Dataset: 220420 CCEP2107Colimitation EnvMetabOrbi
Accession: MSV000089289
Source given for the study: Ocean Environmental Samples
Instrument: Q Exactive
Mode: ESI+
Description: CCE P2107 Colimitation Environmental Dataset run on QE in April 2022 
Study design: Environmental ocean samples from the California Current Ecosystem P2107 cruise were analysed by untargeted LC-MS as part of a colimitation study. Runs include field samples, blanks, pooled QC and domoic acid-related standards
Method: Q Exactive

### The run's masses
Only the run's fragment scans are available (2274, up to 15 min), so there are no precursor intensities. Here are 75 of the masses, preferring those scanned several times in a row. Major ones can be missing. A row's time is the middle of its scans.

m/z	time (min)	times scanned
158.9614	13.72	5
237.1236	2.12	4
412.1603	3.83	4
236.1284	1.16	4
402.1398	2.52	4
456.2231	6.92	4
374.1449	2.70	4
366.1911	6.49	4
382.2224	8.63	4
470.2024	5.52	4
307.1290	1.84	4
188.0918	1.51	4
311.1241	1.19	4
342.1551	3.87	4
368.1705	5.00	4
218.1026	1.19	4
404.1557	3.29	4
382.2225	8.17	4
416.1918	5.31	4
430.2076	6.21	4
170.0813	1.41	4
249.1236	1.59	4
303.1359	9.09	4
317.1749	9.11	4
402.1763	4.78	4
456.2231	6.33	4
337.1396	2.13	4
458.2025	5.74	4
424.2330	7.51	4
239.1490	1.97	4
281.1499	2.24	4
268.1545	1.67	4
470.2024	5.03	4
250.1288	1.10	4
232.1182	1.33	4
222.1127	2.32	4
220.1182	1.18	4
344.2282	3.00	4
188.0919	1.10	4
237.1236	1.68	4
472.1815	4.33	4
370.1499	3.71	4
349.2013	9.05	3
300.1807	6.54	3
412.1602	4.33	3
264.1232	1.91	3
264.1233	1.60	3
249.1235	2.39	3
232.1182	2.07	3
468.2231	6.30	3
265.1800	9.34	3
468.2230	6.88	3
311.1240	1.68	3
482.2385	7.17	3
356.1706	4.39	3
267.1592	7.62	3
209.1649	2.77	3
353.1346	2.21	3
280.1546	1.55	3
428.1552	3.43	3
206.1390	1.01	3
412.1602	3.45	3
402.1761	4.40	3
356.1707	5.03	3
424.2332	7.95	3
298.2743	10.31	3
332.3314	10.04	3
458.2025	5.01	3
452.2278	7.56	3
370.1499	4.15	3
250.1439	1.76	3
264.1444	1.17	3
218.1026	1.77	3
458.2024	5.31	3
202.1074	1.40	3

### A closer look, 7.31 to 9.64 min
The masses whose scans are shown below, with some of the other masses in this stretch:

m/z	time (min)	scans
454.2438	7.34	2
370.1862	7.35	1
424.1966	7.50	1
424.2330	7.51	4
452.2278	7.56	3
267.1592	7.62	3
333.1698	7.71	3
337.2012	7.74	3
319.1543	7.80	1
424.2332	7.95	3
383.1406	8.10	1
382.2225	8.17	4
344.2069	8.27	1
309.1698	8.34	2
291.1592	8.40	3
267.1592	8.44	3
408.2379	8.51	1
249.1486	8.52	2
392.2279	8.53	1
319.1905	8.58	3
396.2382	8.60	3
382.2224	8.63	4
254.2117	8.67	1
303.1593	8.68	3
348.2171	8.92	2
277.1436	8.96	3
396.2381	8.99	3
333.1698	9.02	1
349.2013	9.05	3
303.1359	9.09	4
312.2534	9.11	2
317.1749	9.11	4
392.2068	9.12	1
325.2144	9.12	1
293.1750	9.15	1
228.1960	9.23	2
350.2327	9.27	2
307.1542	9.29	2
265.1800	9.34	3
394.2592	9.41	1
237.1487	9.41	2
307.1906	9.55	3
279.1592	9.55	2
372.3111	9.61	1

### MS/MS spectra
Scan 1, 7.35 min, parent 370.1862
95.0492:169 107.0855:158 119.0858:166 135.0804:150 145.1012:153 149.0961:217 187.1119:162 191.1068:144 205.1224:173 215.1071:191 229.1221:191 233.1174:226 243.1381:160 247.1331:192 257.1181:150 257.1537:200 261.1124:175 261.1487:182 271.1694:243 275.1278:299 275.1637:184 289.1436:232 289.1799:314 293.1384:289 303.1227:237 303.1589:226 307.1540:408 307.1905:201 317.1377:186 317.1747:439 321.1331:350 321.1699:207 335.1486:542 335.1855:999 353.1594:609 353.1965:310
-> Likely formula C18H24O7 ([M+NH4]+, ion C18H28NO7+). Confidence 0.96.
Fragment ions:
- 95.0492 C6H7O+
- 107.0855 C8H11+
- 119.0858 C9H11+
- 135.0804 C9H11O+
- 149.0961 C10H13O+
- 187.1119 C13H15O+ loss of C5H13NO6
- 191.1068 C12H15O2+ loss of C6H13NO5
- 205.1224 C13H17O2+ loss of C5H11NO5
- 229.1221 C15H17O2+
- 233.1174 C14H17O3+ loss of C4H11NO4
- 243.1381 C16H19O2+
- 247.1331 C15H19O3+ loss of C3H9NO4
- 257.1181 C16H17O3+
- 257.1537 C17H21O2+
- 261.1124 C15H17O4+
- 261.1487 C16H21O3+ loss of C2H7NO4
- 275.1278 C16H19O4+
- 275.1637 C17H23O3+ loss of CH5NO4
- 289.1436 C17H21O4+
- 293.1384 C16H21O5+ loss of C2H7NO2
- 303.1227 C17H19O5+
- 307.1540 C17H23O5+ loss of CH5NO2
- 317.1377 C18H21O5+ loss of 2 H2O + NH3
- 321.1331 C17H21O6+
- 335.1486 C18H23O6+ loss of H2O + NH3
- 353.1594 C18H25O7+ loss of NH3

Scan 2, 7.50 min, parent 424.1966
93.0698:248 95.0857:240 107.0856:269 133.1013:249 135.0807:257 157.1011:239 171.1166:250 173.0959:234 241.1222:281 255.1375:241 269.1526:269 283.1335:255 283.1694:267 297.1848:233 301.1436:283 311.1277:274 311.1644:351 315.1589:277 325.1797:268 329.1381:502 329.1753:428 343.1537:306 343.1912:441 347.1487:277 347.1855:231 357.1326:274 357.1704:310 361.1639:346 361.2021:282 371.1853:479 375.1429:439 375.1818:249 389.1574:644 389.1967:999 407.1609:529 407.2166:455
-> Likely formula C21H26O8 ([M+NH4]+, ion C21H30NO8+). A better scan would help confirm this. Confidence 0.90.
Fragment ions:
- 93.0698 C7H9+
- 95.0857 C7H11+
- 107.0856 C8H11+
- 135.0807 C9H11O+
- 157.1011 C12H13+
- 171.1166 C13H15+
- 173.0959 C12H13O+
- 241.1222 C16H17O2+ loss of C5H13NO6
- 255.1375 C17H19O2+ loss of C4H11NO6
- 283.1335 C18H19O3+
- 283.1694 C19H23O2+ loss of C2H7NO6
- 297.1848 C20H25O2+ loss of CH5NO6
- 301.1436 C18H21O4+ loss of C3H9NO4
- 311.1277 C19H19O4+
- 311.1644 C20H23O3+
- 315.1589 C19H23O4+ loss of C2H7NO4
- 329.1381 C19H21O5+
- 329.1753 C20H25O4+ loss of CH5NO4
- 343.1537 C20H23O5+
- 347.1487 C19H23O6+ loss of C2H7NO2
- 347.1855 C20H27O5+ loss of CH3NO3
- 357.1326 C20H21O6+
- 361.1639 C20H25O6+ loss of CH5NO2

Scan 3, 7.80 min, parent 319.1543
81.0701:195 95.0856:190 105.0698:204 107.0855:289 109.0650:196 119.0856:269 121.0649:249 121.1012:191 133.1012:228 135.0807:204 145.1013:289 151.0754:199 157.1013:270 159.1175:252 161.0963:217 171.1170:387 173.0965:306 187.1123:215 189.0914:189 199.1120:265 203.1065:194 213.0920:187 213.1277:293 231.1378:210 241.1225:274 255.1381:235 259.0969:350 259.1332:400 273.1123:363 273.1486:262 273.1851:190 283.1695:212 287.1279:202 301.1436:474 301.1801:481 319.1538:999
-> The ion is C18H23O5+. Confidence 1.00.
Fragment ions:
- 81.0701 C6H9+
- 95.0856 C7H11+
- 105.0698 C8H9+
- 107.0855 C8H11+
- 109.0650 C7H9O+
- 119.0856 C9H11+
- 121.0649 C8H9O+ loss of C10H14O4
- 121.1012 C9H13+ loss of C9H10O5
- 135.0807 C9H11O+ loss of C9H12O4
- 151.0754 C9H11O2+ loss of C9H12O3
- 157.1013 C12H13+ loss of C6H10O5
- 159.1175 C12H15+ loss of C6H8O5
- 161.0963 C11H13O+ loss of C7H10O4
- 171.1170 C13H15+ loss of C5H8O5
- 173.0965 C12H13O+ loss of C6H10O4
- 187.1123 C13H15O+ loss of C5H8O4
- 189.0914 C12H13O2+ loss of C6H10O3
- 199.1120 C14H15O+ loss of C4H8O4
- 203.1065 C13H15O2+ loss of C5H8O3
- 213.0920 C14H13O2+ loss of C4H10O3
- 213.1277 C15H17O+ loss of C3H6O4
- 231.1378 C15H19O2+ loss of C3H4O3
- 241.1225 C16H17O2+ loss of C2H6O3
- 255.1381 C17H19O2+ loss of CH2O2 + H2O
- 259.0969 C15H15O4+ loss of C3H8O
- 259.1332 C16H19O3+ loss of C2H4O2
- 273.1123 C16H17O4+ loss of C2H6O
- 273.1486 C17H21O3+ loss of CH2O2
- 287.1279 C17H19O4+ loss of CH4O
- 301.1436 C18H21O4+ loss of H2O
- 319.1538 precursor

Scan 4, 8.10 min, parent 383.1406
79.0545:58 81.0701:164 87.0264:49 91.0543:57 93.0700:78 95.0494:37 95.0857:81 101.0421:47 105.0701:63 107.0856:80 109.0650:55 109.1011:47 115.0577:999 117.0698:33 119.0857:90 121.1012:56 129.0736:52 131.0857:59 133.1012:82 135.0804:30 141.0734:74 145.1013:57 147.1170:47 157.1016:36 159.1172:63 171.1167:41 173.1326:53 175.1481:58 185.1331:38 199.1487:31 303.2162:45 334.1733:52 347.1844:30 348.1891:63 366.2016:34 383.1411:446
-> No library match. No formula scored well. Low-mass fragments fit 173.1326 C13H17+, 159.1172 C12H15+, 131.0857 C10H11+, 121.1012 C9H13+, 119.0857 C9H11+, 109.0650 C7H9O+, 107.0856 C8H11+, 105.0701 C8H9+, 95.0857 C7H11+, 93.0700 C7H9+, 91.0543 C7H7+, 81.0701 C6H9+, 79.0545 C6H7+.

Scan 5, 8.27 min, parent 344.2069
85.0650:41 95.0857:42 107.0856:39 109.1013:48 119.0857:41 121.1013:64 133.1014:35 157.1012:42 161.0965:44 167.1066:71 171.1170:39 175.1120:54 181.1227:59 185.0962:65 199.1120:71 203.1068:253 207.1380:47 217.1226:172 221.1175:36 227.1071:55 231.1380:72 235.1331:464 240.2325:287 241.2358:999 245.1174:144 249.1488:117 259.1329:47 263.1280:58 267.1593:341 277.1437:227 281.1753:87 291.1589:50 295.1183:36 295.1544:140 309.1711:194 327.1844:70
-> Best ion formula, uncertain: C17H30NO6+. Another ion of the same compound would help confirm this. Confidence 0.70.
Fragment ions:
- 85.0650 C5H9O+
- 95.0857 C7H11+
- 109.1013 C8H13+
- 119.0857 C9H11+
- 121.1013 C9H13+
- 157.1012 C12H13+
- 161.0965 C11H13O+
- 167.1066 C10H15O2+ loss of C7H15NO4
- 175.1120 C12H15O+
- 181.1227 C11H17O2+ loss of C6H13NO4
- 185.0962 C13H13O+
- 199.1120 C14H15O+
- 207.1380 C13H19O2+ loss of C4H11NO4
- 217.1226 C14H17O2+
- 227.1071 C15H15O2+
- 231.1380 C15H19O2+
- 235.1331 C14H19O3+
- 245.1174 C15H17O3+
- 249.1488 C15H21O3+
- 259.1329 C16H19O3+
- 263.1280 C15H19O4+
- 267.1593 C15H23O4+ loss of C2H7NO2
- 277.1437 C16H21O4+
- 281.1753 C16H25O4+ loss of CH5NO2
- 291.1589 C17H23O4+ loss of 2 H2O + NH3
- 295.1544 C16H23O5+

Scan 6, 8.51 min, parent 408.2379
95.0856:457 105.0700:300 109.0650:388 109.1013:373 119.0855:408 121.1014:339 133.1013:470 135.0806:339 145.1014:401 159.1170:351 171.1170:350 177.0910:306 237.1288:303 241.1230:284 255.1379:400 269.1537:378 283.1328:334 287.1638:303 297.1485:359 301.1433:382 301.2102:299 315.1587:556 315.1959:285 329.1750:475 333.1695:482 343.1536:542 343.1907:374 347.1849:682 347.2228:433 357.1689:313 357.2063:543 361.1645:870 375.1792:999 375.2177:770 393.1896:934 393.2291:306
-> Best ion formula, uncertain: C22H34NO6+. Confidence 0.67.
Fragment ions:
- 95.0856 C7H11+
- 105.0700 C8H9+
- 109.0650 C7H9O+
- 109.1013 C8H13+
- 119.0855 C9H11+
- 121.1014 C9H13+
- 135.0806 C9H11O+
- 159.1170 C12H15+
- 171.1170 C13H15+
- 177.0910 C11H13O2+
- 287.1638 C18H23O3+ loss of C4H11NO3
- 297.1485 C19H21O3+
- 315.1587 C19H23O4+
- 315.1959 C20H27O3+ loss of C2H7NO3
- 329.1750 C20H25O4+
- 333.1695 C19H25O5+ loss of C3H9NO
- 343.1907 C21H27O4+
- 347.1849 C20H27O5+ loss of C2H7NO
- 347.2228 C21H31O4+ loss of CH3NO2

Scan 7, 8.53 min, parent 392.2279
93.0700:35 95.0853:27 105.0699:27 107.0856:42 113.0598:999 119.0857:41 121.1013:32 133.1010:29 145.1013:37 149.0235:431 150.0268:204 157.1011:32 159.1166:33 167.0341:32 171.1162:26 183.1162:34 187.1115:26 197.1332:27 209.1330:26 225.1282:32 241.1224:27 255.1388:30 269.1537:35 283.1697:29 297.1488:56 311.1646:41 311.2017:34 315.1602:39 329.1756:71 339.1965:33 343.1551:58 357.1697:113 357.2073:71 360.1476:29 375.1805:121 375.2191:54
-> Best ion formula, uncertain: C18H34NO8+. Confidence 0.57.
Fragment ions:
- 107.0856 C8H11+
- 113.0598 C6H9O2+
- 119.0857 C9H11+
- 149.0235 C8H5O3+

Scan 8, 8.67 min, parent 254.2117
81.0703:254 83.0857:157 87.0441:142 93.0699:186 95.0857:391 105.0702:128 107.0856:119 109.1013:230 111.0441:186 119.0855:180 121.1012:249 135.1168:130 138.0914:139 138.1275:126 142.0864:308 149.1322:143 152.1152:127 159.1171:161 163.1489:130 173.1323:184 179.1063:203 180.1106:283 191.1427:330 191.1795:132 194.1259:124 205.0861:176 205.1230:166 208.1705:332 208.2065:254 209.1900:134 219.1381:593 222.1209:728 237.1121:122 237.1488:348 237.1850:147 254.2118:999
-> The ion is C15H28NO2+. Confidence 1.00.
Fragment ions:
- 81.0703 C6H9+ loss of C9H19NO2
- 83.0857 C6H11+ loss of C9H17NO2
- 87.0441 C4H7O2+ loss of C11H21N
- 93.0699 C7H9+ loss of C8H19NO2
- 95.0857 C7H11+ loss of C8H17NO2
- 105.0702 C8H9+
- 107.0856 C8H11+ loss of C7H17NO2
- 109.1013 C8H13+ loss of C7H15NO2
- 111.0441 C6H7O2+ loss of C9H21N
- 119.0855 C9H11+
- 121.1012 C9H13+ loss of C6H15NO2
- 135.1168 C10H15+ loss of C5H13NO2
- 149.1322 C11H17+ loss of C4H11NO2
- 159.1171 C12H15+
- 163.1489 C12H19+ loss of C3H9NO2
- 173.1323 C13H17+
- 191.1427 C13H19O+
- 191.1795 C14H23+ loss of CH5NO2
- 208.1705 C13H22NO+ loss of C2H6O
- 208.2065 C14H26N+ loss of CH2O2
- 209.1900 C14H25O+ loss of CH3NO
- 237.1850 C15H25O2+ loss of NH3
- 254.2118 precursor

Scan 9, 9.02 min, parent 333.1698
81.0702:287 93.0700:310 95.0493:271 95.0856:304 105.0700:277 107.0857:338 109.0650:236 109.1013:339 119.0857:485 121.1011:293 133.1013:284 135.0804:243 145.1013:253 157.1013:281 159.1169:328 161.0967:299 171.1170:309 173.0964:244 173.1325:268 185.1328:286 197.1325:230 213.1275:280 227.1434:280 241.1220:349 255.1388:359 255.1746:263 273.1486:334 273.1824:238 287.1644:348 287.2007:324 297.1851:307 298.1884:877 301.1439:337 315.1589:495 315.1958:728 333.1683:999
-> The ion is C19H25O5+. Confidence 1.00.
Fragment ions:
- 81.0702 C6H9+
- 93.0700 C7H9+
- 95.0493 C6H7O+
- 95.0856 C7H11+
- 105.0700 C8H9+
- 107.0857 C8H11+
- 109.0650 C7H9O+
- 109.1013 C8H13+
- 119.0857 C9H11+
- 121.1011 C9H13+
- 135.0804 C9H11O+ loss of C10H14O4
- 157.1013 C12H13+ loss of C7H12O5
- 159.1169 C12H15+ loss of C7H10O5
- 161.0967 C11H13O+ loss of C8H12O4
- 171.1170 C13H15+ loss of C6H10O5
- 173.0964 C12H13O+ loss of C7H12O4
- 173.1325 C13H17+ loss of C6H8O5
- 185.1328 C14H17+ loss of C5H8O5
- 197.1325 C15H17+ loss of C4H8O5
- 213.1275 C15H17O+ loss of C4H8O4
- 227.1434 C16H19O+ loss of C3H6O4
- 241.1220 C16H17O2+ loss of C3H8O3
- 255.1388 C17H19O2+ loss of C2H6O3
- 255.1746 C18H23O+ loss of CH2O4
- 273.1486 C17H21O3+ loss of C2H4O2
- 287.1644 C18H23O3+ loss of CH2O2
- 301.1439 C18H21O4+ loss of CH4O
- 315.1589 C19H23O4+ loss of H2O
- 333.1683 precursor

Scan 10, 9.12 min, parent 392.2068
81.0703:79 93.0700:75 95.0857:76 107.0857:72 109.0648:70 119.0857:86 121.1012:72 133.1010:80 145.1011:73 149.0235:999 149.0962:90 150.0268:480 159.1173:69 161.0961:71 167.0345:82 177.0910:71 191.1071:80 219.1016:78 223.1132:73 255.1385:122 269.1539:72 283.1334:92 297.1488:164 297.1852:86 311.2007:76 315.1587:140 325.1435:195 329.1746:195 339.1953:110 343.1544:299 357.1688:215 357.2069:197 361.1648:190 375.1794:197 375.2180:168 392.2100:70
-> Likely formula C21H26O6 ([M+NH4]+, ion C21H30NO6+). Confidence 0.82.
Fragment ions:
- 81.0703 C6H9+
- 93.0700 C7H9+
- 95.0857 C7H11+
- 107.0857 C8H11+
- 109.0648 C7H9O+
- 119.0857 C9H11+
- 121.1012 C9H13+
- 149.0235 C8H5O3+
- 149.0962 C10H13O+
- 159.1173 C12H15+
- 161.0961 C11H13O+
- 167.0345 C8H7O4+
- 177.0910 C11H13O2+
- 191.1071 C12H15O2+
- 219.1016 C13H15O3+ loss of C8H15NO3
- 255.1385 C17H19O2+ loss of C4H11NO4
- 269.1539 C18H21O2+ loss of C3H9NO4
- 283.1334 C18H19O3+
- 297.1488 C19H21O3+
- 297.1852 C20H25O2+ loss of CH5NO4
- 315.1587 C19H23O4+ loss of C2H7NO2
- 325.1435 C20H21O4+
- 329.1746 C20H25O4+ loss of CH5NO2
- 343.1544 C20H23O5+
- 361.1648 C20H25O6+ loss of CH5N
- 392.2100 precursor

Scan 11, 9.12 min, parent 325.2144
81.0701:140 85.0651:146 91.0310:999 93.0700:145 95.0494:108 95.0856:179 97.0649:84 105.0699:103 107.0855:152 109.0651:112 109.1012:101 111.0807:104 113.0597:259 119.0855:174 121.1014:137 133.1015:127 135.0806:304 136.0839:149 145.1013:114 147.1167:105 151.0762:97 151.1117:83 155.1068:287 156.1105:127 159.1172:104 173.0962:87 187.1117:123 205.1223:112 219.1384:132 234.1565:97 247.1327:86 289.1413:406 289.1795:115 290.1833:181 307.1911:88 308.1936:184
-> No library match. No formula scored well. Low-mass fragments fit 159.1172 C12H15+, 155.1068 C9H15O2+, 151.1117 C10H15O+, 147.1167 C11H15+, 135.0806 C9H11O+, 121.1014 C9H13+, 119.0855 C9H11+, 113.0597 C6H9O2+, 111.0807 C7H11O+, 109.1012 C8H13+, 109.0651 C7H9O+, 107.0855 C8H11+, 105.0699 C8H9+, 97.0649 C6H9O+, 95.0856 C7H11+, 95.0494 C6H7O+, 93.0700 C7H9+, 85.0651 C5H9O+, 81.0701 C6H9+.

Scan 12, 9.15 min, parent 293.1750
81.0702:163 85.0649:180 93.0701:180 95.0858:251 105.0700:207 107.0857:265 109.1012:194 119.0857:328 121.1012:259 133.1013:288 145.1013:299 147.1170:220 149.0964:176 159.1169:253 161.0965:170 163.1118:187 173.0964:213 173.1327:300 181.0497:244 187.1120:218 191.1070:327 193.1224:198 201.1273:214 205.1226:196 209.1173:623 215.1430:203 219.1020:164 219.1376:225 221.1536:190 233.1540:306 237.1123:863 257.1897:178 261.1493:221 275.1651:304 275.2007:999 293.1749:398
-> The ion is C17H25O4+. Confidence 1.00.
Fragment ions:
- 81.0702 C6H9+
- 85.0649 C5H9O+
- 93.0701 C7H9+
- 95.0858 C7H11+ loss of C10H14O4
- 105.0700 C8H9+ loss of C9H16O4
- 107.0857 C8H11+ loss of C9H14O4
- 109.1012 C8H13+ loss of C9H12O4
- 119.0857 C9H11+ loss of C8H14O4
- 121.1012 C9H13+ loss of C8H12O4
- 147.1170 C11H15+ loss of C6H10O4
- 149.0964 C10H13O+ loss of C7H12O3
- 159.1169 C12H15+ loss of C5H10O4
- 161.0965 C11H13O+ loss of C6H12O3
- 163.1118 C11H15O+ loss of C6H10O3
- 173.0964 C12H13O+ loss of C5H12O3
- 173.1327 C13H17+ loss of C4H8O4
- 181.0497 C9H9O4+ loss of C8H16
- 187.1120 C13H15O+ loss of C4H10O3
- 191.1070 C12H15O2+ loss of C5H10O2
- 193.1224 C12H17O2+ loss of C5H8O2
- 201.1273 C14H17O+ loss of C3H8O3
- 205.1226 C13H17O2+ loss of C4H8O2
- 209.1173 C12H17O3+ loss of C5H8O
- 215.1430 C15H19O+ loss of C2H6O3
- 219.1020 C13H15O3+ loss of C4H10O
- 219.1376 C14H19O2+ loss of C3H6O2
- 221.1536 C14H21O2+ loss of C3H4O2
- 233.1540 C15H21O2+ loss of C2H4O2
- 237.1123 C13H17O4+ loss of C4H8
- 261.1493 C16H21O3+ loss of CH4O
- 275.1651 C17H23O3+ loss of H2O
- 293.1749 precursor

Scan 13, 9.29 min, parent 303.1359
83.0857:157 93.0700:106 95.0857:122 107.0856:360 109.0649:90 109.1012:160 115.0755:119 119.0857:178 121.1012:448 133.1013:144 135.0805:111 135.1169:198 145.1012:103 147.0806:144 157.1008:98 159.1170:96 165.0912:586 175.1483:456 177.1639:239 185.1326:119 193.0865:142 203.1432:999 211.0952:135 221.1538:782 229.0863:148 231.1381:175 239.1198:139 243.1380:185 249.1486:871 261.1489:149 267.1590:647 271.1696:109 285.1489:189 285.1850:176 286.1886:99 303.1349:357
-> Likely formula C16H24O3 ([M+K]+, ion C16H24KO3+). Another ion of the same compound would help confirm this. Confidence 0.75.
Fragment ions:
- 83.0857 C6H11+
- 93.0700 C7H9+
- 95.0857 C7H11+
- 107.0856 C8H11+ loss of C8H13KO3
- 109.0649 C7H9O+ loss of C9H15KO2
- 109.1012 C8H13+ loss of C8H11KO3
- 115.0755 C6H11O2+ loss of C10H13KO
- 119.0857 C9H11+ loss of C7H13KO3
- 121.1012 C9H13+ loss of C7H11KO3
- 135.0805 C9H11O+ loss of C7H13KO2
- 135.1169 C10H15+ loss of C6H9KO3
- 147.0806 C10H11O+ loss of C6H13KO2
- 157.1008 C12H13+
- 159.1170 C12H15+ loss of C4H9KO3
- 165.0912 C10H13O2+ loss of C6H11KO
- 175.1483 C13H19+ loss of C3H5KO3
- 177.1639 C13H21+ loss of C3H3KO3
- 185.1326 C14H17+
- 193.0865 C11H13O3+ loss of C5H11K
- 203.1432 C14H19O+ loss of C2H5KO2
- 221.1538 C14H21O2+ loss of C2H3KO
- 231.1381 C15H19O2+
- 239.1198 C15H20K+ loss of CH2O2 + H2O
- 249.1486 C15H21O3+ loss of CH3K
- 303.1349 precursor

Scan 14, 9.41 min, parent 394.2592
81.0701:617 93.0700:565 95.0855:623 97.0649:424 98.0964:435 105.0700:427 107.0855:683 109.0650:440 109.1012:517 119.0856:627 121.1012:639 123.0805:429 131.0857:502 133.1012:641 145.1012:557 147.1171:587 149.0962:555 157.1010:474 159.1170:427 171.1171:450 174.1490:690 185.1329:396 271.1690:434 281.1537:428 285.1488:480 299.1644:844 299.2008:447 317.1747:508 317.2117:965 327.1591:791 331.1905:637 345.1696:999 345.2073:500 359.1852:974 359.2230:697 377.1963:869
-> The ion is C22H36NO5+. Confidence 0.94.
Fragment ions:
- 81.0701 C6H9+
- 93.0700 C7H9+
- 95.0855 C7H11+
- 97.0649 C6H9O+
- 105.0700 C8H9+
- 107.0855 C8H11+
- 109.0650 C7H9O+
- 109.1012 C8H13+
- 119.0856 C9H11+
- 121.1012 C9H13+
- 123.0805 C8H11O+
- 131.0857 C10H11+
- 147.1171 C11H15+
- 149.0962 C10H13O+
- 157.1010 C12H13+
- 159.1170 C12H15+
- 171.1171 C13H15+
- 174.1490 C9H20NO2+
- 185.1329 C14H17+
- 281.1537 C19H21O2+
- 299.1644 C19H23O3+
- 299.2008 C20H27O2+
- 317.1747 C19H25O4+
- 317.2117 C20H29O3+ loss of C2H7NO2
- 331.1905 C20H27O4+
- 345.2073 C21H29O4+
- 359.2230 C22H31O4+ loss of H2O + NH3

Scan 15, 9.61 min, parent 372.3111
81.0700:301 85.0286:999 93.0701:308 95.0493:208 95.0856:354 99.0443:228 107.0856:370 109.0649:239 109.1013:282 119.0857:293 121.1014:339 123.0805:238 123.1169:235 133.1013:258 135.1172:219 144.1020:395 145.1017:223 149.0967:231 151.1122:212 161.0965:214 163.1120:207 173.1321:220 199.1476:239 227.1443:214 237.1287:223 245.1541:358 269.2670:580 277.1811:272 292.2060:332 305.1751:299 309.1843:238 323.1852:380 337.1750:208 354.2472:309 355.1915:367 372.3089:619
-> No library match. No formula scored well. Low-mass fragments fit 163.1120 C11H15O+, 151.1122 C10H15O+, 149.0967 C10H13O+, 144.1020 C7H14NO2+, 135.1172 C10H15+, 123.1169 C9H15+, 123.0805 C8H11O+, 121.1014 C9H13+, 119.0857 C9H11+, 109.1013 C8H13+, 109.0649 C7H9O+, 107.0856 C8H11+, 99.0443 C5H7O2+, 95.0856 C7H11+, 95.0493 C6H7O+, 93.0701 C7H9+, 85.0286 C4H5O2+, 81.0700 C6H9+.

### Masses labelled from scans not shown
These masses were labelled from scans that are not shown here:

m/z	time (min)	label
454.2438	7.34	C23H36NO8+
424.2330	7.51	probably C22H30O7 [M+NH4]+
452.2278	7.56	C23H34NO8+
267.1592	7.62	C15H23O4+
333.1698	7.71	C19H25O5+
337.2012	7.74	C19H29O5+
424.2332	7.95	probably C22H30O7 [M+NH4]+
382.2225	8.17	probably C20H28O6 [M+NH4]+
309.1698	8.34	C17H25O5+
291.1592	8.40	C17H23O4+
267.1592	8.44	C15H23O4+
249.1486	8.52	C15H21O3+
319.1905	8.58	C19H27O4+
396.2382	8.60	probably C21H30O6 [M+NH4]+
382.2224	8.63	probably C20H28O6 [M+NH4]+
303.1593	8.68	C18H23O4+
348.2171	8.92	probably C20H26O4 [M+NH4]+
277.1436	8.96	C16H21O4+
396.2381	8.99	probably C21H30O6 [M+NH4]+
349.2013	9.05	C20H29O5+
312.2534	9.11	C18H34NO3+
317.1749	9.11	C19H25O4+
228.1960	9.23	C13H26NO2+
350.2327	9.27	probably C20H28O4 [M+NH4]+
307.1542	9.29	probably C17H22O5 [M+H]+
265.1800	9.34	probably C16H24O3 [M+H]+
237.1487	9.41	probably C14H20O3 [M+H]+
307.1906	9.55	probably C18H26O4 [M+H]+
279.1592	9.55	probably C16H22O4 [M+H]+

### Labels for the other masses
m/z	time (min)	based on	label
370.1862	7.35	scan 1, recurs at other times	probably C18H24O7 [M+NH4]+ (perhaps background, or a peak's tail)
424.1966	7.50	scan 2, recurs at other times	probably C21H26O8 [M+NH4]+ (perhaps background, or a peak's tail)
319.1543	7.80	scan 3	C18H23O5+
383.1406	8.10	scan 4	unknown
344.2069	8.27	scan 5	tentatively C17H30NO6+
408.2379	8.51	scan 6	tentatively C22H34NO6+
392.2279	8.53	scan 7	tentatively C18H34NO8+
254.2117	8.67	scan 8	C15H28NO2+
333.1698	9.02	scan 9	C19H25O5+
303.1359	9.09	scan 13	probably C16H24O3 [M+K]+
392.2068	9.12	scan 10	probably C21H26O6 [M+NH4]+
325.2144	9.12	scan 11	unknown
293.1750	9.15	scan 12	C17H25O4+
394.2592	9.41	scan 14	C22H36NO5+
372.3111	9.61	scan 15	unknown